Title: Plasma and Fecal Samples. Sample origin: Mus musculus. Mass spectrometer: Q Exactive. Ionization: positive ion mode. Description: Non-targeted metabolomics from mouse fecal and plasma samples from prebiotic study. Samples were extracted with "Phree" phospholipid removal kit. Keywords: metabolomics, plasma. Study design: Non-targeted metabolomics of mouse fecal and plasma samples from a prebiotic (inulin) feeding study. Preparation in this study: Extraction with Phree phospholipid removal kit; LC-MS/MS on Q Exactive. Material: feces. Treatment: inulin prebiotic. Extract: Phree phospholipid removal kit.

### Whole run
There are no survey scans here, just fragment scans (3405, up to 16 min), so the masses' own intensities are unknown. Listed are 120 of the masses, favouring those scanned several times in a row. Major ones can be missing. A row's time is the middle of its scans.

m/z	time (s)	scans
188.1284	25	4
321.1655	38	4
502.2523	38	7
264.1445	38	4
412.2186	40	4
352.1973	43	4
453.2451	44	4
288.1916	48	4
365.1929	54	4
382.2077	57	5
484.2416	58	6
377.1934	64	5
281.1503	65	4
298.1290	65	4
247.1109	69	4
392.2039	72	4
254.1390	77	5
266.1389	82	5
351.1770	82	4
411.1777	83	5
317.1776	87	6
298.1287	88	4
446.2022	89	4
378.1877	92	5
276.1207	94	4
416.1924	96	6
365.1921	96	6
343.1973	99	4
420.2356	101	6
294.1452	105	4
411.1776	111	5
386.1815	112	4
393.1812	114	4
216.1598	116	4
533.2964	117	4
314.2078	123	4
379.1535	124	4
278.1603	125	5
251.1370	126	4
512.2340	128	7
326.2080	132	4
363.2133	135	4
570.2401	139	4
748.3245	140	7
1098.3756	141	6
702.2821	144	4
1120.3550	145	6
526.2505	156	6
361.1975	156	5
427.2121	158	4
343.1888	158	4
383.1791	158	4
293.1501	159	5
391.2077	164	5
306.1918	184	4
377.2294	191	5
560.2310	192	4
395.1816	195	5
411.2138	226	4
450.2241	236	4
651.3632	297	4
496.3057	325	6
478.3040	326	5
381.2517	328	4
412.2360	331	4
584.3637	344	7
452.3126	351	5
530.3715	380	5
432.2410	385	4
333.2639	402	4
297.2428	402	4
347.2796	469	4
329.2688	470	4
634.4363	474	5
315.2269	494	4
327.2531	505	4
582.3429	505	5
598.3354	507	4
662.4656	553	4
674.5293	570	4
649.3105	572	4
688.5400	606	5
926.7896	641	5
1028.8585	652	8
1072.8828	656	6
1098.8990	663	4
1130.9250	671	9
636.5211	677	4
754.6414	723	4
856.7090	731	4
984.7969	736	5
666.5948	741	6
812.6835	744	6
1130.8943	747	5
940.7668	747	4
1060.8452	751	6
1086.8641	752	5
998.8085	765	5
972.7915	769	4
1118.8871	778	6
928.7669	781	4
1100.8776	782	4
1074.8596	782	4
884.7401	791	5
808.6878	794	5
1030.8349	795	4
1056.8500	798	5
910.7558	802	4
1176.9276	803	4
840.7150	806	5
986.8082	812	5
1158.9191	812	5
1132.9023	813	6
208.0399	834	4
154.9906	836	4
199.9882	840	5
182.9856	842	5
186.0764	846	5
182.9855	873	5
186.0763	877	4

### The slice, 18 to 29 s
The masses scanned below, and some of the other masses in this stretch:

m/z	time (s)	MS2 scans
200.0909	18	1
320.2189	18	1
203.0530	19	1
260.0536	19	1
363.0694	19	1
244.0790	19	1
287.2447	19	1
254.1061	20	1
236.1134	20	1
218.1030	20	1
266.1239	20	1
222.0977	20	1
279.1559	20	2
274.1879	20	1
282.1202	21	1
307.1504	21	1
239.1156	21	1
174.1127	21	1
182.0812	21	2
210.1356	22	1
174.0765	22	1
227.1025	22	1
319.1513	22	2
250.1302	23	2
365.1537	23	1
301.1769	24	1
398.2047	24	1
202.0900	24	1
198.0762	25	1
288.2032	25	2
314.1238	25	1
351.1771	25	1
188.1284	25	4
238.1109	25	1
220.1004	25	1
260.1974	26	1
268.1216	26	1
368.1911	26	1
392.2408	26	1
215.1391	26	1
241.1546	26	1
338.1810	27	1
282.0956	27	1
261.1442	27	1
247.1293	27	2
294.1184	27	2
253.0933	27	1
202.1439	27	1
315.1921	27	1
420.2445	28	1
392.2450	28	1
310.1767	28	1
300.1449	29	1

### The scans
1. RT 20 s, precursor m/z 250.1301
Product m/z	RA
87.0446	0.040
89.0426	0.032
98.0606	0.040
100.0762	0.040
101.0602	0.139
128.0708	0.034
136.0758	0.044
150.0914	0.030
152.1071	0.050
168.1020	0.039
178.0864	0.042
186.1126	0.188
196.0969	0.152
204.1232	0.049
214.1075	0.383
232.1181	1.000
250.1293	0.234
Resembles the [M+H]+ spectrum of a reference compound (CCCCNC(C=O)C(O)C(O)C(O)CO, m/z 236.1492); the precursor differs by +O -H2. So [M+H]+ of C10H19NO6. The link is tentative.
Assigned peaks: m/z 250.1293 C10H20NO6+ precursor; m/z 232.1181 C10H18NO5+ (loss of H2O); m/z 214.1075 C10H16NO4+ (loss of 2 H2O); m/z 196.0969 C10H14NO3+ (loss of 3 H2O); m/z 186.1126 C9H16NO3+ (loss of CH2O2 + H2O); m/z 178.0864 C10H12NO2+; m/z 168.1020 C9H14NO2+; m/z 152.1071 C9H14NO+; m/z 150.0914 C9H12NO+; m/z 128.0708 C6H10NO2+; m/z 100.0762 C5H10NO+; m/z 98.0606 C5H8NO+

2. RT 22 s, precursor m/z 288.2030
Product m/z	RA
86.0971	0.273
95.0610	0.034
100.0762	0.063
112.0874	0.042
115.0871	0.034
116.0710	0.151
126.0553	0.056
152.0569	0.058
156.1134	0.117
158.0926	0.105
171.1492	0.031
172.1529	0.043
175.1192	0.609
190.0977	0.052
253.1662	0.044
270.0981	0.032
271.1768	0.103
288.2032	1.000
Formula C12H25N5O3, ion [M+H]+. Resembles isoleucylarginine (CCC(C)C(N)C(=O)NC(CCCN=C(N)N)C(=O)O) but not peak for peak; possibly an isomer.
Assigned peaks: m/z 288.2032 C12H26N5O3+ precursor; m/z 253.1662 C12H21N4O2+ (loss of H2O + NH3); m/z 175.1192 C6H15N4O2+; m/z 158.0926 C6H12N3O2+; m/z 156.1134 C7H14N3O+; m/z 126.0553 C6H8NO2+; m/z 116.0710 C5H10NO2+; m/z 115.0871 C5H11N2O+; m/z 112.0874 C5H10N3+; m/z 100.0762 C5H10NO+; m/z 86.0971 C5H12N+

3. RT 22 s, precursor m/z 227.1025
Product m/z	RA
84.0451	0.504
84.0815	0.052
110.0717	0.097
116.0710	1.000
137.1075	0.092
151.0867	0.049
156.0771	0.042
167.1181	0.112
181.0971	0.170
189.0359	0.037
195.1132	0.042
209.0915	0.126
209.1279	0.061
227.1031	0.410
Ion formula C10H15N2O4+; adduct and structure open. (p = 1.00).
Assigned peaks: m/z 227.1031 C10H15N2O4+ precursor; m/z 181.0971 C9H13N2O2+ (loss of CH2O2); m/z 151.0867 C8H11N2O+ (loss of C2H4O3); m/z 137.1075 C8H13N2+ (loss of C2H2O4); m/z 116.0710 C5H10NO2+; m/z 84.0815 C5H10N+; m/z 84.0451 C4H6NO+

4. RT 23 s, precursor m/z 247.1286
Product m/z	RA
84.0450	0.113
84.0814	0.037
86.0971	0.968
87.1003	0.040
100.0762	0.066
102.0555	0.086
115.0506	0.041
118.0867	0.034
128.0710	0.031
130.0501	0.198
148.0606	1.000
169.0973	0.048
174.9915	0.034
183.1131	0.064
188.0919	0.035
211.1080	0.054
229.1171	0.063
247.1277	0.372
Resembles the [M+H]+ spectrum of Isoleucylglutamate (CCC(C)C(N)C(=O)NC(CCC(=O)O)C(=O)O, m/z 261.1445); the precursor differs by -CH2. So [M+H]+ of C10H18N2O5. Treat the relationship as a lead only.
Assigned peaks: m/z 247.1277 C10H19N2O5+ precursor; m/z 183.1131 C9H15N2O2+ (loss of CH2O2 + H2O); m/z 148.0606 C5H10NO4+ (loss of C5H9NO); m/z 130.0501 C5H8NO3+; m/z 102.0555 C4H8NO2+; m/z 86.0971 C5H12N+; m/z 84.0450 C4H6NO+

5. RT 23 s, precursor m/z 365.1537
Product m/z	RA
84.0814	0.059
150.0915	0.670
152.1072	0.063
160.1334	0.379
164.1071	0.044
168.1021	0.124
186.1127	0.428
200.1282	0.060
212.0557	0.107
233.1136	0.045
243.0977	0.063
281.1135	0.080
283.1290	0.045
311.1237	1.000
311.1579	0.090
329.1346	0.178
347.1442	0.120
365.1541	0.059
Likely formula C14H24N2O9 ([M+H]+, ion C14H25N2O9+). This scan alone may not settle the call. (p = 0.74).
Assigned peaks: m/z 365.1541 C14H25N2O9+ precursor; m/z 347.1442 C14H23N2O8+ (loss of H2O); m/z 329.1346 C14H21N2O7+ (loss of 2 H2O); m/z 311.1237 C14H19N2O6+ (loss of 3 H2O); m/z 283.1290 C13H19N2O5+; m/z 281.1135 C13H17N2O5+; m/z 243.0977 C10H15N2O5+; m/z 233.1136 C9H17N2O5+; m/z 200.1282 C10H18NO3+; m/z 186.1127 C9H16NO3+; m/z 168.1021 C9H14NO2+; m/z 164.1071 C10H14NO+; m/z 160.1334 C8H18NO2+; m/z 152.1072 C9H14NO+; m/z 150.0915 C9H12NO+; m/z 84.0814 C5H10N+

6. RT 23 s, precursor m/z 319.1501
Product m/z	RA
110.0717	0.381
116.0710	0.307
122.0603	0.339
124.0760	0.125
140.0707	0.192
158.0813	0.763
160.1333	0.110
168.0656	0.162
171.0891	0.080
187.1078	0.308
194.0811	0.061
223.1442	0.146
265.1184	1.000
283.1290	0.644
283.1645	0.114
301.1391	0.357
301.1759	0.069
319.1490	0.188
Best ion formula, uncertain: C13H23N2O7+. (p = 0.72).
Assigned peaks: m/z 319.1490 C13H23N2O7+ precursor; m/z 301.1391 C13H21N2O6+ (loss of H2O); m/z 283.1290 C13H19N2O5+ (loss of 2 H2O); m/z 265.1184 C13H17N2O4+ (loss of 3 H2O); m/z 223.1442 C12H19N2O2+ (loss of CH4O5); m/z 194.0811 C10H12NO3+; m/z 187.1078 C8H15N2O3+; m/z 168.0656 C8H10NO3+; m/z 160.1333 C8H18NO2+; m/z 158.0813 C7H12NO3+; m/z 140.0707 C7H10NO2+; m/z 124.0760 C7H10NO+; m/z 122.0603 C7H8NO+; m/z 116.0710 C5H10NO2+

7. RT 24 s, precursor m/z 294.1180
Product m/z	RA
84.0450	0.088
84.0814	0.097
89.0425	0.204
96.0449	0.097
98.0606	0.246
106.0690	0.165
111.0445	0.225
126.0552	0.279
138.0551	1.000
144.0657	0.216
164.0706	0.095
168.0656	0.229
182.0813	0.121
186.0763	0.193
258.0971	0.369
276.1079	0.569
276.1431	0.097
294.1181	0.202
Likely formula C11H19NO8 ([M+H]+, ion C11H20NO8+). (p = 0.98).
Ranked candidates for C11H19NO8 [M+H]+: N-Acetylmuramic Acid, CC(=O)NC1C(O)OC(CO)C(O)C1OC(C)C(=O)O, p=0.25; CC(=O)NC1C(O)OC(CO)C(O)C1OC(=O)C(C)O, p=0.04; CC(=O)N(C(=O)C(C)O)C1C(O)OC(CO)C(O)C1O (in silico), p=0.03; other, p=0.68
Assigned peaks: m/z 294.1181 C11H20NO8+ precursor; m/z 276.1079 C11H18NO7+ (loss of H2O); m/z 258.0971 C11H16NO6+ (loss of 2 H2O); m/z 186.0763 C8H12NO4+; m/z 182.0813 C9H12NO3+; m/z 168.0656 C8H10NO3+; m/z 164.0706 C9H10NO2+; m/z 144.0657 C6H10NO3+; m/z 138.0551 C7H8NO2+; m/z 126.0552 C6H8NO2+; m/z 111.0445 C6H7O2+; m/z 98.0606 C5H8NO+; m/z 96.0449 C5H6NO+; m/z 84.0814 C5H10N+; m/z 84.0450 C4H6NO+

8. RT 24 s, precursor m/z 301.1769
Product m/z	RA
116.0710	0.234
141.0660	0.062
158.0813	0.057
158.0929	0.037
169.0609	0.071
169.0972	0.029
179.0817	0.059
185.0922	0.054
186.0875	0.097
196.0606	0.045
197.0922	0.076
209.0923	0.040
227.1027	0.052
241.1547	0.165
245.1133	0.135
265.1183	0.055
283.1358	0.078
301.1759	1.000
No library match. No confident formula. Low-mass fragments fit 169.0609 C7H9N2O3+, 141.0660 C6H9N2O2+, 116.0710 C5H10NO2+.

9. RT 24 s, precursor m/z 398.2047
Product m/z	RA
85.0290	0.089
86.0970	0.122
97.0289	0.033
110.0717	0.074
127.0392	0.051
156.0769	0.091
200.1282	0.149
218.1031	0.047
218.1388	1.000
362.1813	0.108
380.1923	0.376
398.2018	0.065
Best ion formula, uncertain: C22H28N3O4+. (p = 0.72).
Assigned peaks: m/z 218.1388 C10H20NO4+; m/z 200.1282 C10H18NO3+; m/z 156.0769 C6H10N3O2+; m/z 127.0392 C6H7O3+; m/z 110.0717 C5H8N3+; m/z 86.0970 C5H12N+; m/z 85.0290 C4H5O2+

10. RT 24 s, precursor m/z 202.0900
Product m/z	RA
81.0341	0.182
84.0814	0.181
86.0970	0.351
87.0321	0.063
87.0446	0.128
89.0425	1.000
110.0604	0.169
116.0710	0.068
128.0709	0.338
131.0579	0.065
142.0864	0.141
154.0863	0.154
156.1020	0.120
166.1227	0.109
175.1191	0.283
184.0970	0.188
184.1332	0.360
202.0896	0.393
Best ion formula, uncertain: C9H16NO2S+. Possibly formed in the source. (p = 0.51).
Assigned peaks: m/z 202.0896 C9H16NO2S+ precursor; m/z 156.1020 C8H14NO2+ (loss of CH2S); m/z 154.0863 C8H12NO2+ (loss of CH4S); m/z 142.0864 C7H12NO2+ (loss of C2H4S); m/z 128.0709 C6H10NO2+ (loss of C3H6S); m/z 116.0710 C5H10NO2+ (loss of C4H6S); m/z 110.0604 C6H8NO+ (loss of C3H8OS); m/z 89.0425 C4H9S+; m/z 87.0446 C4H7O2+; m/z 86.0970 C5H12N+; m/z 84.0814 C5H10N+; m/z 81.0341 C5H5O+

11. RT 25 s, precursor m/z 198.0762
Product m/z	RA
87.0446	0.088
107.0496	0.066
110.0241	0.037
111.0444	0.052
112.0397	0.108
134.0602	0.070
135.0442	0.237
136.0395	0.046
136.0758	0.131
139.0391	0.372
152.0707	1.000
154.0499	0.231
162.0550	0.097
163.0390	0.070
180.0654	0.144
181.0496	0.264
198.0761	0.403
Formula C9H11NO4, ion [M+H]+. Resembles dopa (NC(Cc1ccc(O)c(O)c1)C(=O)O) but not peak for peak; possibly an isomer.
Assigned peaks: m/z 198.0761 C9H12NO4+ precursor; m/z 181.0496 C9H9O4+ (loss of NH3); m/z 180.0654 C9H10NO3+ (loss of H2O); m/z 163.0390 C9H7O3+ (loss of H2O + NH3); m/z 162.0550 C9H8NO2+ (loss of 2 H2O); m/z 154.0499 C7H8NO3+ (loss of C2H4O); m/z 152.0707 C8H10NO2+ (loss of CH2O2); m/z 139.0391 C7H7O3+ (loss of C2H5NO); m/z 135.0442 C8H7O2+ (loss of CH5NO2); m/z 134.0602 C8H8NO+ (loss of CH2O2 + H2O); m/z 111.0444 C6H7O2+ (loss of C3H5NO2); m/z 107.0496 C7H7O+ (loss of C2H5NO3)

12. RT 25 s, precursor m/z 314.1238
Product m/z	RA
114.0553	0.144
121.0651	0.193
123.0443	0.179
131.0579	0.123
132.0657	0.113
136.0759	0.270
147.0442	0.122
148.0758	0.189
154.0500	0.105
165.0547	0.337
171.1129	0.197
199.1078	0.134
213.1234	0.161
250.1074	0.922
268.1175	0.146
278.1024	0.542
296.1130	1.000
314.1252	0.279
Likely formula C14H19NO7 ([M+H]+, ion C14H20NO7+). (p = 0.97).
Ranked candidates for C14H19NO7 [M+H]+: O=C(O)C(Cc1ccc(O)cc1)NCC1(O)OCC(O)C1O (in silico), p=0.13; O=C(O)C(Cc1ccc(O)cc1)NCC(=O)C(O)C(O)CO (in silico), p=0.06; other, p=0.81
Assigned peaks: m/z 314.1252 C14H20NO7+ precursor; m/z 296.1130 C14H18NO6+ (loss of H2O); m/z 278.1024 C14H16NO5+ (loss of 2 H2O); m/z 268.1175 C13H18NO5+ (loss of CH2O2); m/z 250.1074 C13H16NO4+ (loss of CH2O2 + H2O); m/z 165.0547 C9H9O3+; m/z 154.0500 C7H8NO3+; m/z 148.0758 C9H10NO+; m/z 147.0442 C9H7O2+; m/z 136.0759 C8H10NO+; m/z 132.0657 C5H10NO3+; m/z 123.0443 C7H7O2+; m/z 121.0651 C8H9O+; m/z 114.0553 C5H8NO2+

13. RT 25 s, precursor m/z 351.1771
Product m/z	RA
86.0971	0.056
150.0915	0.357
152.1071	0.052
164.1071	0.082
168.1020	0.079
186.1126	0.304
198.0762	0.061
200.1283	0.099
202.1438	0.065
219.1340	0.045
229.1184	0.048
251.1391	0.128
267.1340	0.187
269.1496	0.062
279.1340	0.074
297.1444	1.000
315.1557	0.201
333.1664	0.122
Likely formula C14H26N2O8 ([M+H]+, ion C14H27N2O8+). (p = 0.83).
Assigned peaks: m/z 333.1664 C14H25N2O7+ (loss of H2O); m/z 315.1557 C14H23N2O6+ (loss of 2 H2O); m/z 297.1444 C14H21N2O5+ (loss of 3 H2O); m/z 279.1340 C14H19N2O4+; m/z 269.1496 C13H21N2O4+; m/z 267.1340 C13H19N2O4+; m/z 251.1391 C13H19N2O3+; m/z 229.1184 C10H17N2O4+; m/z 219.1340 C9H19N2O4+; m/z 202.1438 C10H20NO3+; m/z 200.1283 C10H18NO3+; m/z 186.1126 C9H16NO3+; m/z 168.1020 C9H14NO2+; m/z 164.1071 C10H14NO+; m/z 152.1071 C9H14NO+; m/z 150.0915 C9H12NO+; m/z 86.0971 C5H12N+

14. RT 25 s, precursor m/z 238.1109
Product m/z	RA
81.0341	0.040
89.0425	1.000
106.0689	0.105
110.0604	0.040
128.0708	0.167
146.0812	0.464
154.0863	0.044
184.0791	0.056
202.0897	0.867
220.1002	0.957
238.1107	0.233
Likely formula C9H19NO4S ([M+H]+, ion C9H20NO4S+). (p = 0.98).
Ranked candidates for C9H19NO4S [M+H]+: CSCCCNCC(=O)C(O)C(O)CO (in silico), p=0.19; other, p=0.81
Assigned peaks: m/z 238.1107 C9H20NO4S+ precursor; m/z 220.1002 C9H18NO3S+ (loss of H2O); m/z 202.0897 C9H16NO2S+ (loss of 2 H2O); m/z 184.0791 C9H14NOS+ (loss of 3 H2O); m/z 154.0863 C8H12NO2+; m/z 146.0812 C6H12NO3+ (loss of C3H8OS); m/z 128.0708 C6H10NO2+; m/z 106.0689 C4H12NS+; m/z 89.0425 C4H9S+; m/z 81.0341 C5H5O+

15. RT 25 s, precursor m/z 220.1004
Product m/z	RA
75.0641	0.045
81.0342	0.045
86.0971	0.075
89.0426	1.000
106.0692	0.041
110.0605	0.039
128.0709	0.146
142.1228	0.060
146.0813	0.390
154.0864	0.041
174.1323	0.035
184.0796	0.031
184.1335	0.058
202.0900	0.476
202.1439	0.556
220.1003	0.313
Comes out with scan 14, and together they fit one molecule, C9H19NO4S, as [M+H]+ there and [M+H-H2O]+ here. The ion is then C9H18NO3S+.
Ranked candidates for C9H17NO3S [M+H]+: 5-(3-methylsulfanylpropylamino)-5-oxopentanoic acid, CSCCCNC(=O)CCCC(=O)O, p=0.41; other, p=0.59
Assigned peaks: m/z 220.1003 C9H18NO3S+ precursor; m/z 202.0900 C9H16NO2S+ (loss of H2O); m/z 154.0864 C8H12NO2+; m/z 146.0813 C6H12NO3+ (loss of C3H6S); m/z 142.1228 C8H16NO+ (loss of CH2O2S); m/z 128.0709 C6H10NO2+ (loss of C3H8OS); m/z 106.0692 C4H12NS+; m/z 89.0426 C4H9S+; m/z 86.0971 C5H12N+; m/z 81.0342 C5H5O+

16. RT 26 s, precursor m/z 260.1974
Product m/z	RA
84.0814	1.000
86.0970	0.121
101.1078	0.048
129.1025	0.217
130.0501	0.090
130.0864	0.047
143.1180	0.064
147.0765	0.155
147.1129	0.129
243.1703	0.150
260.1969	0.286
Tentatively H-Lys-Leu-OH, CC(C)CC(NC(=O)C(N)CCCCN)C(=O)O or a related isomer (C12H25N3O3, [M+H]+). (p = 0.57).
Assigned peaks: m/z 260.1969 C12H26N3O3+ precursor; m/z 243.1703 C12H23N2O3+ (loss of NH3); m/z 147.1129 C6H15N2O2+; m/z 147.0765 C5H11N2O3+; m/z 143.1180 C7H15N2O+; m/z 130.0864 C6H12NO2+; m/z 130.0501 C5H8NO3+; m/z 129.1025 C6H13N2O+; m/z 101.1078 C5H13N2+; m/z 86.0970 C5H12N+; m/z 84.0814 C5H10N+

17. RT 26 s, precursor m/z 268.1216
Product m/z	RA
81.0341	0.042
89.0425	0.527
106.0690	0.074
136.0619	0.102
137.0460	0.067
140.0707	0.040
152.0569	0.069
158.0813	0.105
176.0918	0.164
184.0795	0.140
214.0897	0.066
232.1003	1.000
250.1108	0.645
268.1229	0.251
Likely formula C10H21NO5S ([M+H]+, ion C10H22NO5S+). (p = 0.86).
Ranked candidates for C10H21NO5S [M+H]+: CSCCCNC(C=O)C(O)C(O)C(O)CO, p=0.32; CSCCCNCC(=O)C(O)C(O)C(O)CO (in silico), p=0.12; other, p=0.56
Assigned peaks: m/z 268.1229 C10H22NO5S+ precursor; m/z 250.1108 C10H20NO4S+ (loss of H2O); m/z 232.1003 C10H18NO3S+ (loss of 2 H2O); m/z 214.0897 C10H16NO2S+ (loss of 3 H2O); m/z 184.0795 C9H14NOS+; m/z 176.0918 C7H14NO4+ (loss of C3H8OS); m/z 158.0813 C7H12NO3+; m/z 140.0707 C7H10NO2+; m/z 106.0690 C4H12NS+; m/z 89.0425 C4H9S+; m/z 81.0341 C5H5O+

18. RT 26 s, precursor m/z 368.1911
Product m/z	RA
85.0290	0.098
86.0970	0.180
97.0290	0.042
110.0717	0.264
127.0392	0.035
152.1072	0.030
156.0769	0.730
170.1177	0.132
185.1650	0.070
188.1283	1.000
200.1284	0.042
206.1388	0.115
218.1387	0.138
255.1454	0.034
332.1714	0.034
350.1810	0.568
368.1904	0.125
Best ion formula, uncertain: C15H30NO9+. The call may need more than this one scan. (p = 0.70).
Assigned peaks: m/z 368.1904 C15H30NO9+ precursor; m/z 350.1810 C15H28NO8+ (loss of H2O); m/z 218.1387 C10H20NO4+; m/z 206.1388 C9H20NO4+; m/z 200.1284 C10H18NO3+; m/z 188.1283 C9H18NO3+; m/z 170.1177 C9H16NO2+; m/z 97.0290 C5H5O2+; m/z 85.0290 C4H5O2+

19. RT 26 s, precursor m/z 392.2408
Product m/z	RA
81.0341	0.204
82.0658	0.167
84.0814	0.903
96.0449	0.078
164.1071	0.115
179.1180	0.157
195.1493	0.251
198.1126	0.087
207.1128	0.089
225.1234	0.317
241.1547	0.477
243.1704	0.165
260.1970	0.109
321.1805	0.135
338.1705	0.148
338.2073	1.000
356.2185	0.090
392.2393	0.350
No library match. No confident formula. Low-mass fragments fit 96.0449 C5H6NO+, 84.0814 C5H10N+, 82.0658 C5H8N+, 81.0341 C5H5O+. Commonly read as 84.0814 (lysine or pipecolate immonium), though other structures fit.

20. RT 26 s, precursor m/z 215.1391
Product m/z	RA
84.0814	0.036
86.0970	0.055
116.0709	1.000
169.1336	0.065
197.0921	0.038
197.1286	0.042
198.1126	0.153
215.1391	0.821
Tentatively Valylproline, CC(C)C(N)C(=O)N1CCCC1C(=O)O or a related isomer (C10H18N2O3, [M+H]+). (p = 0.56).
Assigned peaks: m/z 215.1391 C10H19N2O3+ precursor; m/z 198.1126 C10H16NO3+ (loss of NH3); m/z 197.1286 C10H17N2O2+ (loss of H2O); m/z 169.1336 C9H17N2O+ (loss of CH2O2); m/z 116.0709 C5H10NO2+ (loss of C5H9NO); m/z 86.0970 C5H12N+

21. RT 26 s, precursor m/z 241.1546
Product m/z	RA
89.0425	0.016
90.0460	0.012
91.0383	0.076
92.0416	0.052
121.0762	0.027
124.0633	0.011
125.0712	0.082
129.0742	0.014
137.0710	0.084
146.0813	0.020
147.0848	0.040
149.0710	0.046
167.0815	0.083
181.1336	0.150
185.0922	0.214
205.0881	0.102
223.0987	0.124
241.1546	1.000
Tentatively Pirbuterol, CC(C)(C)NCC(O)c1ccc(O)c(CO)n1 or a related isomer (C12H20N2O3, [M+H]+). (p = 0.52).
Assigned peaks: m/z 241.1546 C12H21N2O3+ precursor; m/z 185.0922 C8H13N2O3+ (loss of C4H8); m/z 181.1336 C10H17N2O+ (loss of C2H4O2); m/z 167.0815 C8H11N2O2+ (loss of C4H10O); m/z 146.0813 C6H12NO3+ (loss of C6H9N); m/z 137.0710 C7H9N2O+; m/z 125.0712 C6H9N2O+; m/z 121.0762 C7H9N2+; m/z 91.0383 C3H7O3+

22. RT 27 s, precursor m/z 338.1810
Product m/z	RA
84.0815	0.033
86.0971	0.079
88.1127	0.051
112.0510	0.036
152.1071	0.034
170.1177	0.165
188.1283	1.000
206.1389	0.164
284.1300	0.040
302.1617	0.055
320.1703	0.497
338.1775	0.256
Ion formula C14H28NO8+; adduct and structure open. (p = 0.94).
Assigned peaks: m/z 320.1703 C14H26NO7+ (loss of H2O); m/z 302.1617 C14H24NO6+ (loss of 2 H2O); m/z 206.1389 C9H20NO4+; m/z 188.1283 C9H18NO3+; m/z 170.1177 C9H16NO2+; m/z 88.1127 C5H14N+; m/z 86.0971 C5H12N+

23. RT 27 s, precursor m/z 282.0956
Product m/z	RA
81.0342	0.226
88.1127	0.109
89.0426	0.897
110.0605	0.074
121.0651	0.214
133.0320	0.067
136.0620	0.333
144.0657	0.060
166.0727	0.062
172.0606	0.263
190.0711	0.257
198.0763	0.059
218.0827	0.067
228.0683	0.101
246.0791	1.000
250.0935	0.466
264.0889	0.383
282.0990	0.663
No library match. No confident formula. Low-mass fragments fit 166.0727 C6H8N5O+, 144.0657 C6H10NO3+, 121.0651 C8H9O+, 110.0605 C6H8NO+, 88.1127 C5H14N+, 81.0342 C5H5O+.

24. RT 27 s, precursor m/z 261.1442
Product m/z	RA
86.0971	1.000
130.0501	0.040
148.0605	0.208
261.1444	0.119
[M+H]+ of C11H20N2O5; probably Leu-Glu, CC(C)CC(N)C(=O)NC(CCC(=O)O)C(=O)O or a near isomer. (p = 0.88).
Assigned peaks: m/z 261.1444 C11H21N2O5+ precursor; m/z 148.0605 C5H10NO4+; m/z 86.0971 C5H12N+

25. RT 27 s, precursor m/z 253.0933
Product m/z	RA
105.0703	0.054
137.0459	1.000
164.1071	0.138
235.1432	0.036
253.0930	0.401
Likely formula C10H12N4O4 ([M+H]+, ion C10H13N4O4+). (p = 0.96).
Ranked candidates for C10H12N4O4 [M+H]+: Deoxyinosine, O=c1[nH]cnc2c1ncn2C1CC(O)C(CO)O1, p=0.19; other, p=0.81
Assigned peaks: m/z 253.0930 C10H13N4O4+ precursor; m/z 137.0459 C5H5N4O+; m/z 105.0703 C8H9+

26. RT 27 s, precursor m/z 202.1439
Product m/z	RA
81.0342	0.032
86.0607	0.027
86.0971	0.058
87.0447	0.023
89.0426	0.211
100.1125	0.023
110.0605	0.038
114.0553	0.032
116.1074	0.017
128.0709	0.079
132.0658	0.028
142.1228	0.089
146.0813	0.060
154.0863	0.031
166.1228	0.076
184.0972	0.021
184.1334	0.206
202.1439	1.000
Best ion formula, uncertain: C10H20NO3+. (p = 0.86).
Assigned peaks: m/z 202.1439 C10H20NO3+ precursor; m/z 184.1334 C10H18NO2+ (loss of H2O); m/z 166.1228 C10H16NO+ (loss of 2 H2O); m/z 154.0863 C8H12NO2+; m/z 146.0813 C6H12NO3+ (loss of C4H8); m/z 142.1228 C8H16NO+ (loss of C2H4O2); m/z 132.0658 C5H10NO3+ (loss of C5H10); m/z 128.0709 C6H10NO2+ (loss of C4H10O); m/z 116.1074 C6H14NO+ (loss of C4H6O2); m/z 114.0553 C5H8NO2+ (loss of C5H12O); m/z 110.0605 C6H8NO+; m/z 100.1125 C6H14N+; m/z 87.0447 C4H7O2+; m/z 86.0971 C5H12N+; m/z 86.0607 C4H8NO+; m/z 81.0342 C5H5O+

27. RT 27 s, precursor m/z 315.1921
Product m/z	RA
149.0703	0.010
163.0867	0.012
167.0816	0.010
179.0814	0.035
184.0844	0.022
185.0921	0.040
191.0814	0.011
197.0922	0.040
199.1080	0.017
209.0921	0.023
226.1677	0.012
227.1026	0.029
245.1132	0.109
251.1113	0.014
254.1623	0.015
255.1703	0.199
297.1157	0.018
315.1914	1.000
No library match. Formula candidates: C15H27N2O5+, score 0.65. The first would be C15H26N2O5 as [M+H]+. If C15H27N2O5+: fragments: 255.1703 C13H23N2O3+, 245.1132 C10H17N2O5+, 227.1026 C10H15N2O4+, 199.1080 C9H15N2O3+, 197.0922 C9H13N2O3+, 185.0921 C8H13N2O3+, 167.0816 C8H11N2O2+, 163.0867 C9H11N2O+, 149.0703 C8H9N2O+. Mass differences fit C2H4O2 to 255.1703.

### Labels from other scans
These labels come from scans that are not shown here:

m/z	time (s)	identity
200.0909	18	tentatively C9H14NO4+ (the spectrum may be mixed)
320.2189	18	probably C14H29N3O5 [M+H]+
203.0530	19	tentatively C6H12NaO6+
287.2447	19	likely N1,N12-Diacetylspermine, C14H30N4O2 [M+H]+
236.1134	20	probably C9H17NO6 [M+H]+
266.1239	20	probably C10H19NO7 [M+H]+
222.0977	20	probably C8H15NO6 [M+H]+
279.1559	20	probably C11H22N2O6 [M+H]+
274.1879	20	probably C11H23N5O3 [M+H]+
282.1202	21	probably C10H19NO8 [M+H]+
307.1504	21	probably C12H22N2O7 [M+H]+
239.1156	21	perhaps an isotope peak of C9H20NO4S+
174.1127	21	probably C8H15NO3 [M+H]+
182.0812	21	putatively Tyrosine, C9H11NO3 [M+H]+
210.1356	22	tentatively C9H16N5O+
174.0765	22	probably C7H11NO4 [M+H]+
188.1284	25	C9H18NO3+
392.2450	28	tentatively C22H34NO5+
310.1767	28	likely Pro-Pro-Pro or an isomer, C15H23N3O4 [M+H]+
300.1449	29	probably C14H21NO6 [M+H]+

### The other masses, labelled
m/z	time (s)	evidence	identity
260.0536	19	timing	probably [M+K]+ of the molecule that gives 222.0977 (C8H15NO6)
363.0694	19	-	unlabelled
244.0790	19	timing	probably [M+Na]+ of the molecule that gives 222.0977 (C8H15NO6)
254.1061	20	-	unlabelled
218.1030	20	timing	probably [M+H-H2O]+ of the molecule that gives 236.1134 (C9H17NO6)
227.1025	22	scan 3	C10H15N2O4+
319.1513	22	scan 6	tentatively C13H23N2O7+
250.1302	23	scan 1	probably C10H19NO6 [M+H]+
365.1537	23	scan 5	probably C14H24N2O9 [M+H]+
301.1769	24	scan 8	unlabelled
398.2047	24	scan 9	tentatively C22H28N3O4+
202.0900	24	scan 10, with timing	probably [M+H-2H2O]+ of the molecule that gives 238.1109 (C9H19NO4S)
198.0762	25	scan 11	tentatively dopa or an isomer, C9H11NO4 [M+H]+
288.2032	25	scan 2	tentatively isoleucylarginine or an isomer, C12H25N5O3 [M+H]+
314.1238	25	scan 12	probably C14H19NO7 [M+H]+
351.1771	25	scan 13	probably C14H26N2O8 [M+H]+
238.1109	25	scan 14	probably C9H19NO4S [M+H]+
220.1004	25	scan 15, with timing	probably [M+H-H2O]+ of the molecule that gives 238.1109 (C9H19NO4S)
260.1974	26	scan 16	tentatively H-Lys-Leu-OH or an isomer, C12H25N3O3 [M+H]+
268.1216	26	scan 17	probably C10H21NO5S [M+H]+
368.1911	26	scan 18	tentatively C15H30NO9+
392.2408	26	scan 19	unlabelled
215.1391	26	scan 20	tentatively Valylproline or an isomer, C10H18N2O3 [M+H]+
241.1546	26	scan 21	tentatively Pirbuterol or an isomer, C12H20N2O3 [M+H]+
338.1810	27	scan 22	C14H28NO8+
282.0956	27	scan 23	unlabelled
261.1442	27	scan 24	likely Leu-Glu or an isomer, C11H20N2O5 [M+H]+
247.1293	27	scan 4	probably C10H18N2O5 [M+H]+
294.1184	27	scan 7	probably C11H19NO8 [M+H]+
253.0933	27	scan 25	probably C10H12N4O4 [M+H]+
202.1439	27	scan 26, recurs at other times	tentatively C10H20NO3+ (perhaps background, or a peak's tail)
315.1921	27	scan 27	unlabelled
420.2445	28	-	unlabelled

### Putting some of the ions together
- At 20 s, 2 masses probably come from one molecule, C9H17NO6: 236.1134 [M+H]+ and 218.1030 [M+H-H2O]+.
- At 20 s, 3 masses probably come from one molecule, C8H15NO6: 222.0977 [M+H]+, 244.0790 [M+Na]+ and 260.0536 [M+K]+.
- At 25 s, 3 masses probably come from one molecule, C9H19NO4S: 238.1109 [M+H]+, 220.1004 [M+H-H2O]+ and 202.0900 [M+H-2H2O]+.